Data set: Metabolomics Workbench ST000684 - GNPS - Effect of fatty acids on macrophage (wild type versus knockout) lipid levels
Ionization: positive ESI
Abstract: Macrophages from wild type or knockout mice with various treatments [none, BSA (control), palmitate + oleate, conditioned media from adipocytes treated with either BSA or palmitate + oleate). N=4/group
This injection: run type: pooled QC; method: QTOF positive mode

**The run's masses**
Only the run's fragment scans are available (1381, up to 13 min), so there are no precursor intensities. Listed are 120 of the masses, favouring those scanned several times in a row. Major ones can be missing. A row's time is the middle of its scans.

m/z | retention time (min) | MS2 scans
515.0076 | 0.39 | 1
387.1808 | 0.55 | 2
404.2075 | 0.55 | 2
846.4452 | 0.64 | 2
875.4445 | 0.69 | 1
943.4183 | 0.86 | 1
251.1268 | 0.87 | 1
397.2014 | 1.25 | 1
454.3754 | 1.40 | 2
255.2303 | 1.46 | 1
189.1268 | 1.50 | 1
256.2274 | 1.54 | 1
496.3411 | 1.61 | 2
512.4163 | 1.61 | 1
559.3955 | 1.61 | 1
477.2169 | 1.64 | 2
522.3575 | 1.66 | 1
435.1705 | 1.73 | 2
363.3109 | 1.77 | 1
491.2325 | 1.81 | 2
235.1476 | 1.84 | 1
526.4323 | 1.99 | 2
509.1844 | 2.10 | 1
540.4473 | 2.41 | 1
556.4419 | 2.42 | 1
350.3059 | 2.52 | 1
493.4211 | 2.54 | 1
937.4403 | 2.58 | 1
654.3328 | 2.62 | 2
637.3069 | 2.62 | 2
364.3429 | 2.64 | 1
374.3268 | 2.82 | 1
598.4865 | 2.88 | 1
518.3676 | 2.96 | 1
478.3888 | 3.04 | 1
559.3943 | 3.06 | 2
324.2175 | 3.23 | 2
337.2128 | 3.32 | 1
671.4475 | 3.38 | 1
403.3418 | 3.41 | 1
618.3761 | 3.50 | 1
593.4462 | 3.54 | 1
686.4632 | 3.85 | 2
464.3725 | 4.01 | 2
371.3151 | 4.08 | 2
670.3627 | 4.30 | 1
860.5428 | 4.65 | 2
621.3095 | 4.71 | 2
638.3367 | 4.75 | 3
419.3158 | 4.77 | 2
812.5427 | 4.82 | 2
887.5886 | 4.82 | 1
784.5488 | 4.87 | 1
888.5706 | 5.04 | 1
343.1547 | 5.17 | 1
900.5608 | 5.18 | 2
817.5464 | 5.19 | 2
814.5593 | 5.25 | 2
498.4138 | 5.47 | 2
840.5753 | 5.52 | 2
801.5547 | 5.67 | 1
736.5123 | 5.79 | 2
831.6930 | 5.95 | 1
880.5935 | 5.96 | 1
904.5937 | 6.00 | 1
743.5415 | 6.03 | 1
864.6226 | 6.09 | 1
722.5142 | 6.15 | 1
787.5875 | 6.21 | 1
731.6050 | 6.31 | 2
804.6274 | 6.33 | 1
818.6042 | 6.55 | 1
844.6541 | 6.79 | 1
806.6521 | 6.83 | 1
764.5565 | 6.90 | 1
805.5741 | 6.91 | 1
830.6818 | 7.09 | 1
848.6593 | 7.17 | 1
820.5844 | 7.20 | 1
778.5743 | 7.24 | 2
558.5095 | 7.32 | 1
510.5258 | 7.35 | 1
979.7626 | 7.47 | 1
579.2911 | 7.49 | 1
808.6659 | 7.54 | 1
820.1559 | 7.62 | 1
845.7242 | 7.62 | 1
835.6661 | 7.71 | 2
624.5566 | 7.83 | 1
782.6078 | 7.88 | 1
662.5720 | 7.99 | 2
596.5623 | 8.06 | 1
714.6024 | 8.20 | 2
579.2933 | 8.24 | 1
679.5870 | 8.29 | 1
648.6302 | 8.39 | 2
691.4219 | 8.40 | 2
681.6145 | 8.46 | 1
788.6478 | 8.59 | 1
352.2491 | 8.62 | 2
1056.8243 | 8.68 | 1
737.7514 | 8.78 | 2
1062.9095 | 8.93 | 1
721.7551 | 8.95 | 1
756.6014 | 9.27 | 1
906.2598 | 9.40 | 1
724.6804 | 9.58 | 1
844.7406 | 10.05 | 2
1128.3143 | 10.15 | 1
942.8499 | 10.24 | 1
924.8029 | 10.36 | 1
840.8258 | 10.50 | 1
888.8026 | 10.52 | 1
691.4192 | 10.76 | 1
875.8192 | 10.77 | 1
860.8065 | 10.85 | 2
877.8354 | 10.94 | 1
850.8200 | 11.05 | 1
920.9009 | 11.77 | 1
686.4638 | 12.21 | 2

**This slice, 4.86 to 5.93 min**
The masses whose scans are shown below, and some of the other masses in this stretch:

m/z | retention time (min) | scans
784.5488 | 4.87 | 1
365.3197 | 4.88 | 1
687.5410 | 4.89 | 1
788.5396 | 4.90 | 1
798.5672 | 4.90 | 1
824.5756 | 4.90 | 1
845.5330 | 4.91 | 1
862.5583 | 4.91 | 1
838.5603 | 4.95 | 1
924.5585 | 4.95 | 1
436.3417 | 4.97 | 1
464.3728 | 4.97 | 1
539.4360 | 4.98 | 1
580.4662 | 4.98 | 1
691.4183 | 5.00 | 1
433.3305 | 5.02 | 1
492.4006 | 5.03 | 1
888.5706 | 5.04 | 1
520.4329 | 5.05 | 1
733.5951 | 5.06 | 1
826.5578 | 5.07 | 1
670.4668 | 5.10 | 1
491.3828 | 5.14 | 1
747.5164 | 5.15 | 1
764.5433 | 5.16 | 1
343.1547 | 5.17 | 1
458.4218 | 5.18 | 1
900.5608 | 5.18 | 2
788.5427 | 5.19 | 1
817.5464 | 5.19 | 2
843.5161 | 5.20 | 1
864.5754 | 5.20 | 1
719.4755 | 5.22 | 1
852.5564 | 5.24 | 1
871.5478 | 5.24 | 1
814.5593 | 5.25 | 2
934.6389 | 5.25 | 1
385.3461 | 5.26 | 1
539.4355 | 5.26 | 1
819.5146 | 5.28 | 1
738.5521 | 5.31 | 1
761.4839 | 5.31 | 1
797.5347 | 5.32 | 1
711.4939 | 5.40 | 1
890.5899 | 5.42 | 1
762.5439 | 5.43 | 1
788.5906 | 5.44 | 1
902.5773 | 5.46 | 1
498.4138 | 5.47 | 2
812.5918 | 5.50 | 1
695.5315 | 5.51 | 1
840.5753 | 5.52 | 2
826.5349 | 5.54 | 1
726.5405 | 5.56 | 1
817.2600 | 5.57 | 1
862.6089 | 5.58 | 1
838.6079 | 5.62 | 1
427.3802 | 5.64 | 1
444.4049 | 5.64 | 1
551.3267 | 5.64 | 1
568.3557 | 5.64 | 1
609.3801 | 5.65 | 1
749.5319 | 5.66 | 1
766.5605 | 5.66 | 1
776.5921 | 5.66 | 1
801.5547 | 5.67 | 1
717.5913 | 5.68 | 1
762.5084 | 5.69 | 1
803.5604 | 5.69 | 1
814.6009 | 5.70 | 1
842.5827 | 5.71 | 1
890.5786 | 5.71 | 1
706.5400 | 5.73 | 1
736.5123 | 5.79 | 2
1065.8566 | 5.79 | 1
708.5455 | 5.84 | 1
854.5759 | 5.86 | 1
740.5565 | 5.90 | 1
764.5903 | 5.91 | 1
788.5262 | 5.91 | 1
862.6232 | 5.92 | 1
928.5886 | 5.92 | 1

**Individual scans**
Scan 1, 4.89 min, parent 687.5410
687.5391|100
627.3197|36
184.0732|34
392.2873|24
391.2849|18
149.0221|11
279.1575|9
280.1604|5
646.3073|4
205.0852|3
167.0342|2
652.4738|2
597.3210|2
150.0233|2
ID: SM 33:2;O2, C38H75N2O6P, [M+H]+; sphingomyelin by its class-specific fragments.
Peak formulas, by exact mass: m/z 184.0732 C5H15NO4P+; m/z 205.0852 C12H13O3+; m/z 687.5391 C38H76N2O6P+ precursor

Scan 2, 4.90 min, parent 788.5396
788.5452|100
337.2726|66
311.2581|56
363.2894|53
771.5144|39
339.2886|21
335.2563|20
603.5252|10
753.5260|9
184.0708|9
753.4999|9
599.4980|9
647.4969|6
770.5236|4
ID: Likely formula C42H75O10P ([M+NH4]+, ion C42H79NO10P+).
Peak formulas, by exact mass: m/z 311.2581 C19H35O3+; m/z 335.2563 C21H35O3+; m/z 337.2726 C21H37O3+; m/z 339.2886 C21H39O3+; m/z 363.2894 C23H39O3+; m/z 753.5260 C42H76NO8P+•; m/z 771.5144 C42H76O10P+ loss of NH3; m/z 788.5452 C42H79NO10P+ precursor

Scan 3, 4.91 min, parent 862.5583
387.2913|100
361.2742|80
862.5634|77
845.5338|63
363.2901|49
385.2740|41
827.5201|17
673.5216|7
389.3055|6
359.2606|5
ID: Composition C48H81NO10P+; not identified further.
Peak formulas, by exact mass: m/z 361.2742 C23H37O3+; m/z 363.2901 C23H39O3+; m/z 385.2740 C25H37O3+; m/z 389.3055 C25H41O3+; m/z 827.5201 C48H76O9P+ loss of H2O + NH3; m/z 845.5338 C48H78O10P+ loss of NH3; m/z 862.5634 C48H81NO10P+ precursor

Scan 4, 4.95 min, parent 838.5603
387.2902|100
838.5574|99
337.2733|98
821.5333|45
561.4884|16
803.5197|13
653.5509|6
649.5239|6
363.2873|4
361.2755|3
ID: Composition C46H81NO10P+; not identified further.
Peak formulas, by exact mass: m/z 337.2733 C21H37O3+; m/z 387.2902 C25H39O3+; m/z 561.4884 C36H65O4+; m/z 803.5197 C46H76O9P+ loss of H2O + NH3; m/z 821.5333 C46H78O10P+ loss of NH3; m/z 838.5574 C46H81NO10P+ precursor

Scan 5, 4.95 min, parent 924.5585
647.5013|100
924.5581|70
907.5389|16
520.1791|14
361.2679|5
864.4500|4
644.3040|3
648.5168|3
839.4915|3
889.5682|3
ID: Lipid: PI 40:8 (C49H79O13P, [M+NH4]+). Only the total of carbons and double bonds is known.

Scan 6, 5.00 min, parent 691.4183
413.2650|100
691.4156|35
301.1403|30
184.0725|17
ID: Likely formula C40H60O8 ([M+Na]+, ion C40H60NaO8+).
Peak formulas, by exact mass: m/z 301.1403 C16H22NaO4+; m/z 413.2650 C24H38NaO4+; m/z 691.4156 C40H60NaO8+ precursor

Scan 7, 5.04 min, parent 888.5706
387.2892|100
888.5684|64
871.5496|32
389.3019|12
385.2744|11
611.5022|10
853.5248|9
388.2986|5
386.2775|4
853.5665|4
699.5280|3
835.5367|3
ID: Likely formula C50H79O10P ([M+NH4]+, ion C50H83NO10P+).
Peak formulas, by exact mass: m/z 385.2744 C25H37O3+; m/z 387.2892 C25H39O3+; m/z 871.5496 C50H80O10P+ loss of NH3; m/z 888.5684 C50H83NO10P+ precursor

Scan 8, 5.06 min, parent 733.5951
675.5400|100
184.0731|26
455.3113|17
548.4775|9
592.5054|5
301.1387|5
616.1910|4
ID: Ranked ion formulas (unconfirmed): C40H81N2O9+, score 0.13.

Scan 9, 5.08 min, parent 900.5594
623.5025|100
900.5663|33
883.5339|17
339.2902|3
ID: Lipid: PI 38:6 (C47H79O13P, [M+NH4]+).
Peak formulas, by exact mass: m/z 883.5339 C47H80O13P+ loss of NH3; m/z 900.5663 C47H83NO13P+ precursor

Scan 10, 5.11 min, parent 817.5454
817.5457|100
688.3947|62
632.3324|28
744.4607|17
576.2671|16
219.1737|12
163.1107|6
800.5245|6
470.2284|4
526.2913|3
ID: Tentative composition C48H73N4O7+. A better scan would help confirm this.
Peak formulas, by exact mass: m/z 163.1107 C11H15O+; m/z 219.1737 C15H23O+; m/z 470.2284 C25H32N3O6+; m/z 526.2913 C29H40N3O6+; m/z 576.2671 C32H38N3O7+; m/z 632.3324 C36H46N3O7+; m/z 688.3947 C40H54N3O7+; m/z 744.4607 C44H62N3O7+ loss of C4H11N; m/z 800.5245 C48H70N3O7+ loss of NH3; m/z 817.5457 C48H73N4O7+ precursor

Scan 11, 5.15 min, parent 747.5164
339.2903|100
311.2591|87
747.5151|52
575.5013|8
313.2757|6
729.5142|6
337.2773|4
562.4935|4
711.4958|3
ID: Likely formula C40H75O10P ([M+H]+, ion C40H76O10P+).
Peak formulas, by exact mass: m/z 311.2591 C19H35O3+; m/z 339.2903 C21H39O3+; m/z 575.5013 C37H67O4+; m/z 747.5151 C40H76O10P+ precursor

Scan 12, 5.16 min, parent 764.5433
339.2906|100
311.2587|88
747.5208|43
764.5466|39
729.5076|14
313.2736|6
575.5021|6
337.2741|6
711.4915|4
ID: Comes out with scan 11, and the two masses fit one molecule, C40H75O10P, as [M+H]+ there and [M+NH4]+ here. The ion is then C40H79NO10P+.
Peak formulas, by exact mass: m/z 311.2587 C19H35O3+; m/z 313.2736 C19H37O3+; m/z 337.2741 C21H37O3+; m/z 339.2906 C21H39O3+; m/z 575.5021 C37H67O4+; m/z 711.4915 C40H72O8P+ loss of 2 H2O + NH3; m/z 729.5076 C40H74O9P+ loss of H2O + NH3; m/z 747.5208 C40H76O10P+ loss of NH3; m/z 764.5466 C40H79NO10P+ precursor

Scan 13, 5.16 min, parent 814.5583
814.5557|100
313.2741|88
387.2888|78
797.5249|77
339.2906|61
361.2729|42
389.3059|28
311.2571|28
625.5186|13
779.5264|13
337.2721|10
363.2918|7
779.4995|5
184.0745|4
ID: Likely formula C44H77O10P ([M+NH4]+, ion C44H81NO10P+).
Peak formulas, by exact mass: m/z 311.2571 C19H35O3+; m/z 313.2741 C19H37O3+; m/z 337.2721 C21H37O3+; m/z 339.2906 C21H39O3+; m/z 361.2729 C23H37O3+; m/z 387.2888 C25H39O3+; m/z 389.3059 C25H41O3+; m/z 779.5264 C44H76O9P+ loss of H2O + NH3; m/z 814.5557 C44H81NO10P+ precursor

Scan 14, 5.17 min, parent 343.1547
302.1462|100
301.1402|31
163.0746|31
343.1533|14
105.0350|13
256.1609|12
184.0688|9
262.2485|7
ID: Tentative composition C20H23O5+. Much of the strong signal is not assigned to this ion.

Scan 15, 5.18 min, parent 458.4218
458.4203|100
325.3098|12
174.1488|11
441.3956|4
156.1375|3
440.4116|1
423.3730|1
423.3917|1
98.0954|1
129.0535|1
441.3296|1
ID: Composition C27H56NO4+; not identified further.
Peak formulas, by exact mass: m/z 98.0954 C6H12N+; m/z 156.1375 C9H18NO+; m/z 174.1488 C9H20NO2+; m/z 325.3098 C21H41O2+; m/z 440.4116 C27H54NO3+ loss of H2O; m/z 441.3956 C27H53O4+ loss of NH3; m/z 458.4203 C27H56NO4+ precursor

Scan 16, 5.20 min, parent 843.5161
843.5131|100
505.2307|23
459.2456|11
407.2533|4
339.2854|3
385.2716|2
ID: Likely formula C46H77O10P ([M+Na]+, ion C46H77NaO10P+).
Peak formulas, by exact mass: m/z 339.2854 C19H40NaO3+; m/z 505.2307 C25H39NaO7P+; m/z 843.5131 C46H77NaO10P+ precursor

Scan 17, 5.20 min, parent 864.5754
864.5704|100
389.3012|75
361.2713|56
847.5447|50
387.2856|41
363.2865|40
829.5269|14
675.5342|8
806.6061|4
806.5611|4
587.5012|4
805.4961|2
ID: Tentative composition C48H83NO10P+. A better scan would help confirm this.

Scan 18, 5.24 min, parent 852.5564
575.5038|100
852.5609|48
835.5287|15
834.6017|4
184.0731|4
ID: Likely formula C43H79O13P ([M+NH4]+, ion C43H83NO13P+).
Peak formulas, by exact mass: m/z 575.5038 C37H67O4+; m/z 835.5287 C43H80O13P+ loss of NH3; m/z 852.5609 C43H83NO13P+ precursor

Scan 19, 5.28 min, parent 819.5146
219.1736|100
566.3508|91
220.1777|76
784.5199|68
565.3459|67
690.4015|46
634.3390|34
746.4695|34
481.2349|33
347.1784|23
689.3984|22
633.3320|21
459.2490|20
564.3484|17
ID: Appears at about the same time as scan 13, and the two masses fit one molecule, C44H77O10P, as [M+NH4]+ there and [M+Na]+ here. The ion is then C44H77NaO10P+.
Peak formulas, by exact mass: m/z 219.1736 C15H23O+; m/z 565.3459 C26H55NaO9P+

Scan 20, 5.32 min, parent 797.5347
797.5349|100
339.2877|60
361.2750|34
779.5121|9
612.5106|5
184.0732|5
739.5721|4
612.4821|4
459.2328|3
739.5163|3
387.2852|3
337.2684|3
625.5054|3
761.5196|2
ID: Appears at about the same time as scan 13, and the two masses fit one molecule, C44H77O10P, as [M+NH4]+ there and [M+H]+ here. So this ion is probably C44H78O10P+.
Peak formulas, by exact mass: m/z 339.2877 C21H39O3+; m/z 361.2750 C23H37O3+; m/z 459.2328 C19H40O10P+; m/z 625.5054 C37H69O7+; m/z 797.5349 C44H78O10P+ precursor

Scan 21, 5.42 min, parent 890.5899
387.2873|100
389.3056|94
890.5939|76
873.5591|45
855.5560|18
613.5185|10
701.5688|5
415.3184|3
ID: Likely formula C50H81O10P ([M+NH4]+, ion C50H85NO10P+).
Peak formulas, by exact mass: m/z 387.2873 C25H39O3+; m/z 389.3056 C25H41O3+; m/z 613.5185 C40H69O4+; m/z 701.5688 C44H77O6+; m/z 855.5560 C50H80O9P+ loss of H2O + NH3; m/z 873.5591 C50H82O10P+ loss of NH3; m/z 890.5939 C50H85NO10P+ precursor

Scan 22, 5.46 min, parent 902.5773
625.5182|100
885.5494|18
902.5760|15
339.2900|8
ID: Likely formula C47H81O13P ([M+NH4]+, ion C47H85NO13P+). Class: Glycerophospholipids.
Peak formulas, by exact mass: m/z 339.2900 C21H39O3+; m/z 885.5494 C47H82O13P+ loss of NH3; m/z 902.5760 C47H85NO13P+ precursor

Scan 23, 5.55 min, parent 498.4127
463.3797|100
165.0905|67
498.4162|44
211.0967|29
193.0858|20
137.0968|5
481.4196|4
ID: Likely formula C29H52O5 ([M+NH4]+, ion C29H56NO5+).
Peak formulas, by exact mass: m/z 137.0968 C9H13O+; m/z 165.0905 C10H13O2+; m/z 193.0858 C11H13O3+; m/z 211.0967 C11H15O4+; m/z 463.3797 C29H51O4+ loss of H2O + NH3; m/z 498.4162 C29H56NO5+ precursor

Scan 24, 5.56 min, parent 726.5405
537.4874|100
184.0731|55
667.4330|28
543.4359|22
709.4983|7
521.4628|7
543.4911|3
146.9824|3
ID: Tentative composition C39H78NNaO7P+. This spectrum alone may not be enough to confirm it.

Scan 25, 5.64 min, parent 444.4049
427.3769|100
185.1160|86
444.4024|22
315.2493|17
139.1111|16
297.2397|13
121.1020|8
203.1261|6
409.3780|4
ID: Likely formula C26H50O4 ([M+NH4]+, ion C26H54NO4+).
Peak formulas, by exact mass: m/z 121.1020 C9H13+; m/z 139.1111 C9H15O+; m/z 185.1160 C10H17O3+; m/z 427.3769 C26H51O4+ loss of NH3; m/z 444.4024 C26H54NO4+ precursor

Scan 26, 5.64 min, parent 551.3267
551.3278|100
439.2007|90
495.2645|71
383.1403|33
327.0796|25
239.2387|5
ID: [M+H]+ of C34H47O4P; best candidate, uncertain: bis(2,4-ditert-butylphenyl) phenyl phosphate, CC(C)(C)c1ccc(OP(=O)(Oc2ccccc2)Oc2ccc(C(C)(C)C)cc2C(C)(C)C)c(C(C)(C)C)c1.
Ranked candidates for C34H47O4P [M+H]+: bis(2,4-ditert-butylphenyl) phenyl phosphate, CC(C)(C)c1ccc(OP(=O)(Oc2ccccc2)Oc2ccc(C(C)(C)C)cc2C(C)(C)C)c(C(C)(C)C)c1: 55%; other: 45%
Peak formulas, by exact mass: m/z 327.0796 C18H16O4P+; m/z 383.1403 C22H24O4P+; m/z 439.2007 C26H32O4P+; m/z 495.2645 C30H40O4P+ loss of C4H8; m/z 551.3278 C34H48O4P+ precursor

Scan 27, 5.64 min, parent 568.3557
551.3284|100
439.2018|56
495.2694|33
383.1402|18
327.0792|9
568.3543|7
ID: Elutes with scan 26, and the two masses fit one molecule, C34H47O4P, as [M+H]+ there and [M+NH4]+ here. The ion is then C34H51NO4P+.
Ranked candidates for C34H47O4P [M+NH4]+: bis(2,4-ditert-butylphenyl) phenyl phosphate, CC(C)(C)c1ccc(OP(=O)(Oc2ccccc2)Oc2ccc(C(C)(C)C)cc2C(C)(C)C)c(C(C)(C)C)c1: 22%; CC(C)(C)c1ccc(OP(=O)(Oc2ccc(C(C)(C)C)cc2)Oc2ccc(C(C)(C)C)cc2C(C)(C)C)cc1 (in silico): 12%; other: 66%
Peak formulas, by exact mass: m/z 327.0792 C18H16O4P+; m/z 383.1402 C22H24O4P+; m/z 439.2018 C26H32O4P+; m/z 551.3284 C34H48O4P+ loss of NH3; m/z 568.3543 C34H51NO4P+ precursor

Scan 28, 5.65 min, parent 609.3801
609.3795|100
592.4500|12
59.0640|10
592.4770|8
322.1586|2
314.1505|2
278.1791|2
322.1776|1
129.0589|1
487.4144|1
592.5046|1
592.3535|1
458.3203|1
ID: Tentative composition C36H54N2O4P+. This ion alone may not settle the call.

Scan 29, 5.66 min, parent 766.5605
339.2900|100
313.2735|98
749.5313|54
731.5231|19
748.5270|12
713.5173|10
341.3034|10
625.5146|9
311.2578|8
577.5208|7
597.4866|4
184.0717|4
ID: Likely formula C40H77O10P ([M+NH4]+, ion C40H81NO10P+).
Peak formulas, by exact mass: m/z 311.2578 C19H35O3+; m/z 313.2735 C19H37O3+; m/z 339.2900 C21H39O3+; m/z 341.3034 C21H41O3+; m/z 577.5208 C37H69O4+; m/z 625.5146 C34H74O7P+; m/z 731.5231 C40H76O9P+ loss of H2O + NH3; m/z 749.5313 C40H78O10P+ loss of NH3

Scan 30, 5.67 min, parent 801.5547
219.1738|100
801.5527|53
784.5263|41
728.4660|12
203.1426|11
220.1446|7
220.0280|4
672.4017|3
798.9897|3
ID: [M+NH4]+ of C48H69N3O6; best candidate, uncertain: Irganox 3114, CC(C)(C)c1cc(Cn2c(=O)n(Cc3cc(C(C)(C)C)c(O)c(C(C)(C)C)c3)c(=O)n(Cc3cc(C(C)(C)C)c(O)c(C(C)(C)C)c3)c2=O)cc(C(C)(C)C)c1O. Class: Benzene and substituted derivatives.
Ranked candidates for C48H69N3O6 [M+NH4]+: Irganox 3114, CC(C)(C)c1cc(Cn2c(=O)n(Cc3cc(C(C)(C)C)c(O)c(C(C)(C)C)c3)c(=O)n(Cc3cc(C(C)(C)C)c(O)c(C(C)(C)C)c3)c2=O)cc(C(C)(C)C)c1O: 66%; other: 34%
Peak formulas, by exact mass: m/z 203.1426 C14H19O+; m/z 219.1738 C15H23O+; m/z 220.1446 C12H18N3O+; m/z 728.4660 C44H62N3O6+ loss of C4H11N; m/z 784.5263 C48H70N3O6+ loss of NH3; m/z 801.5527 C48H73N4O6+ precursor

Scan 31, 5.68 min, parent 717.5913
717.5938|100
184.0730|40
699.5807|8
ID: Lipid SM 35:1;O2 (C40H81N2O6P, [M+H]+); chains and positions are not fixed.
Peak formulas, by exact mass: m/z 184.0730 C5H15NO4P+; m/z 699.5807 C40H80N2O5P+ loss of H2O; m/z 717.5938 C40H82N2O6P+ precursor

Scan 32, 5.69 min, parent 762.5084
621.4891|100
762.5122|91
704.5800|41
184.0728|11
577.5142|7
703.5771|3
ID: Precursor ion composition C43H73NO8P+; no structure assigned.
Peak formulas, by exact mass: m/z 184.0728 C5H15NO4P+; m/z 621.4891 C41H65O4+; m/z 762.5122 C43H73NO8P+ precursor

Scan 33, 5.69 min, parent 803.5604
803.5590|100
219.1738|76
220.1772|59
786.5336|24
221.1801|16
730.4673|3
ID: [M+NH4]+ of C48H69N3O6; best candidate, uncertain: Irganox 3114, CC(C)(C)c1cc(Cn2c(=O)n(Cc3cc(C(C)(C)C)c(O)c(C(C)(C)C)c3)c(=O)n(Cc3cc(C(C)(C)C)c(O)c(C(C)(C)C)c3)c2=O)cc(C(C)(C)C)c1O. What was isolated is the M+2 isotope of that ion.

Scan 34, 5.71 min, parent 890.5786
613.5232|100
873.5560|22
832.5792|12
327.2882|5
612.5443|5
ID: Composition C46H85NO13P+; not identified further. Class: Glycerophospholipids.
Peak formulas, by exact mass: m/z 327.2882 C20H39O3+; m/z 612.5443 C37H75NO3P+; m/z 613.5232 C43H67NO+•

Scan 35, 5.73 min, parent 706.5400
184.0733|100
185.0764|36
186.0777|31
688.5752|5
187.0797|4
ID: Fragments are those of a phosphatidylcholine. Mass fits PC 30:0, C38H76NO8P, as [M+H]+. Only the total of carbons and double bonds is known.
Peak formulas, by exact mass: m/z 184.0733 C5H15NO4P+

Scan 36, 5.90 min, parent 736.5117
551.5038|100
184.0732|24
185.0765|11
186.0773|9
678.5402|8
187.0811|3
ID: Lipid: PS 32:0 (C38H74NO10P, [M+H]+). Sum composition; the individual chains are not resolved.
Peak formulas, by exact mass: m/z 551.5038 C35H67O4+

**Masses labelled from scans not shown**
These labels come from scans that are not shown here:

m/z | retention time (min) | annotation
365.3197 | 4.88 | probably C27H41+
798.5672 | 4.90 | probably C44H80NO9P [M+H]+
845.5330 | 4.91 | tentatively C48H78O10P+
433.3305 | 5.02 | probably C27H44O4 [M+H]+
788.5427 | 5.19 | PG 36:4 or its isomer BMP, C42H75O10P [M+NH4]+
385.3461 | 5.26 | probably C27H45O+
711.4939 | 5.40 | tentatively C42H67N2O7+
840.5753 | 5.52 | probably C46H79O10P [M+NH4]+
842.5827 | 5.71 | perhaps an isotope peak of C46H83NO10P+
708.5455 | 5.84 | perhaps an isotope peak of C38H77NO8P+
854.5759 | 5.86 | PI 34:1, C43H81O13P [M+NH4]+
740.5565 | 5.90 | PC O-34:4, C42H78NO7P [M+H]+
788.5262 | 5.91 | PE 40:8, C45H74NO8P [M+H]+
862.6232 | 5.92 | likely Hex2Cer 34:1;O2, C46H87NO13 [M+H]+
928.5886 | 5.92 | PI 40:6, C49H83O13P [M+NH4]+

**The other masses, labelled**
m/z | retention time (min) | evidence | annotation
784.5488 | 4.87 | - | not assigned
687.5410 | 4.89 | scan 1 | SM 33:2;O2, C38H75N2O6P [M+H]+
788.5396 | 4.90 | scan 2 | probably C42H75O10P [M+NH4]+
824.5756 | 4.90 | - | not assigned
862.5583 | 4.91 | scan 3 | C48H81NO10P+
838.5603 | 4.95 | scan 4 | C46H81NO10P+
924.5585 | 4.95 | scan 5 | PI 40:8, C49H79O13P [M+NH4]+
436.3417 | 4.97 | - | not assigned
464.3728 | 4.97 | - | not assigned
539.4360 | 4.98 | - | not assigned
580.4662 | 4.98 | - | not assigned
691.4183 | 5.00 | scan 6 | probably C40H60O8 [M+Na]+
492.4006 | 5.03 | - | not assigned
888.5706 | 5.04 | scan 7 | probably C50H79O10P [M+NH4]+
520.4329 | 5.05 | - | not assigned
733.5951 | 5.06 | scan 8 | not assigned
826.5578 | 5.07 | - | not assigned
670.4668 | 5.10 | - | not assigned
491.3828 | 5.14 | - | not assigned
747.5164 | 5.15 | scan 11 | probably C40H75O10P [M+H]+
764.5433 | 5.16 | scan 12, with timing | probably [M+NH4]+ of the molecule that gives 747.5164 (C40H75O10P)
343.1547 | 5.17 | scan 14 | tentatively C20H23O5+ (the spectrum may be mixed)
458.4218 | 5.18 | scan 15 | C27H56NO4+
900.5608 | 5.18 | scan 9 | PI 38:6, C47H79O13P [M+NH4]+
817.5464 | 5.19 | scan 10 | tentatively C48H73N4O7+
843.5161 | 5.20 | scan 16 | probably C46H77O10P [M+Na]+
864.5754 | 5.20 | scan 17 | tentatively C48H83NO10P+
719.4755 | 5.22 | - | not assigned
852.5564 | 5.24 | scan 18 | probably C43H79O13P [M+NH4]+
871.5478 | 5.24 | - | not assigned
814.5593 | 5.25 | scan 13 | probably C44H77O10P [M+NH4]+
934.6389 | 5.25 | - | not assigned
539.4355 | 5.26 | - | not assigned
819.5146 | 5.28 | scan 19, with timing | probably [M+Na]+ of the molecule that gives 814.5593 (C44H77O10P)
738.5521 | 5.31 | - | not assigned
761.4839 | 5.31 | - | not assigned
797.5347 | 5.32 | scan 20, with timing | probably [M+H]+ of the molecule that gives 814.5593 (C44H77O10P)
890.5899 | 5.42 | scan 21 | probably C50H81O10P [M+NH4]+
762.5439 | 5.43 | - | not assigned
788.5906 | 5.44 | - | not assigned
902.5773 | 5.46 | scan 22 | probably C47H81O13P [M+NH4]+
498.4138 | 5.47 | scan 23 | probably C29H52O5 [M+NH4]+
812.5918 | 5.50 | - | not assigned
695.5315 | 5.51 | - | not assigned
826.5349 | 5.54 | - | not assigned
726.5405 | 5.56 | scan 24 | tentatively C39H78NNaO7P+
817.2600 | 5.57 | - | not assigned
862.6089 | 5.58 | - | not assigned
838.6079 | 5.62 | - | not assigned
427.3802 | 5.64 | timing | probably [M+H]+ of the molecule that gives 444.4049 (C26H50O4)
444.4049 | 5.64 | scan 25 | probably C26H50O4 [M+NH4]+
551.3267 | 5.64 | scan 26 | tentatively bis(2,4-ditert-butylphenyl) phenyl phosphate, C34H47O4P [M+H]+, usually a lab contaminant
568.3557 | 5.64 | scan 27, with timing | probably [M+NH4]+ of the molecule that gives 551.3267 (tentatively bis(2,4-ditert-butylphenyl) phenyl phosphate), usually a lab contaminant
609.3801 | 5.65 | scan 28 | tentatively C36H54N2O4P+
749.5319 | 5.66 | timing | probably [M+H]+ of the molecule that gives 766.5605 (C40H77O10P)
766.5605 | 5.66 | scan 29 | probably C40H77O10P [M+NH4]+
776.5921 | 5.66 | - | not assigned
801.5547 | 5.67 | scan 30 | tentatively Irganox 3114, C48H69N3O6 [M+NH4]+, usually a lab contaminant
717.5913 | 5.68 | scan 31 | SM 35:1;O2, C40H81N2O6P [M+H]+
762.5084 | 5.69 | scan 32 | C43H73NO8P+
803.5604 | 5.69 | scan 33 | perhaps an isotope peak of C48H73N4O6+
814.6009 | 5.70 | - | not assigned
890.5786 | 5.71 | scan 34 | C46H85NO13P+
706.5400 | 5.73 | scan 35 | PC 30:0, C38H76NO8P [M+H]+
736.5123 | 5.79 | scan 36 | PS 32:0, C38H74NO10P [M+H]+
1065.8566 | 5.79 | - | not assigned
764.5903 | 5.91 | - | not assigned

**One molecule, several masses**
- At 5.15 min, 2 masses probably come from one molecule, C40H75O10P: 747.5164 [M+H]+ and 764.5433 [M+NH4]+.
- At 5.25 min, 3 masses probably come from one molecule, C44H77O10P: 814.5593 [M+NH4]+, 797.5347 [M+H]+ and 819.5146 [M+Na]+.
- At 5.64 min, 2 masses probably come from one molecule, C26H50O4: 444.4049 [M+NH4]+ and 427.3802 [M+H]+.
- At 5.64 min, 2 masses probably come from one molecule, tentatively bis(2,4-ditert-butylphenyl) phenyl phosphate (C34H47O4P), usually a lab contaminant: 551.3267 [M+H]+ and 568.3557 [M+NH4]+.
- At 5.66 min, 2 masses probably come from one molecule, C40H77O10P: 766.5605 [M+NH4]+ and 749.5319 [M+H]+.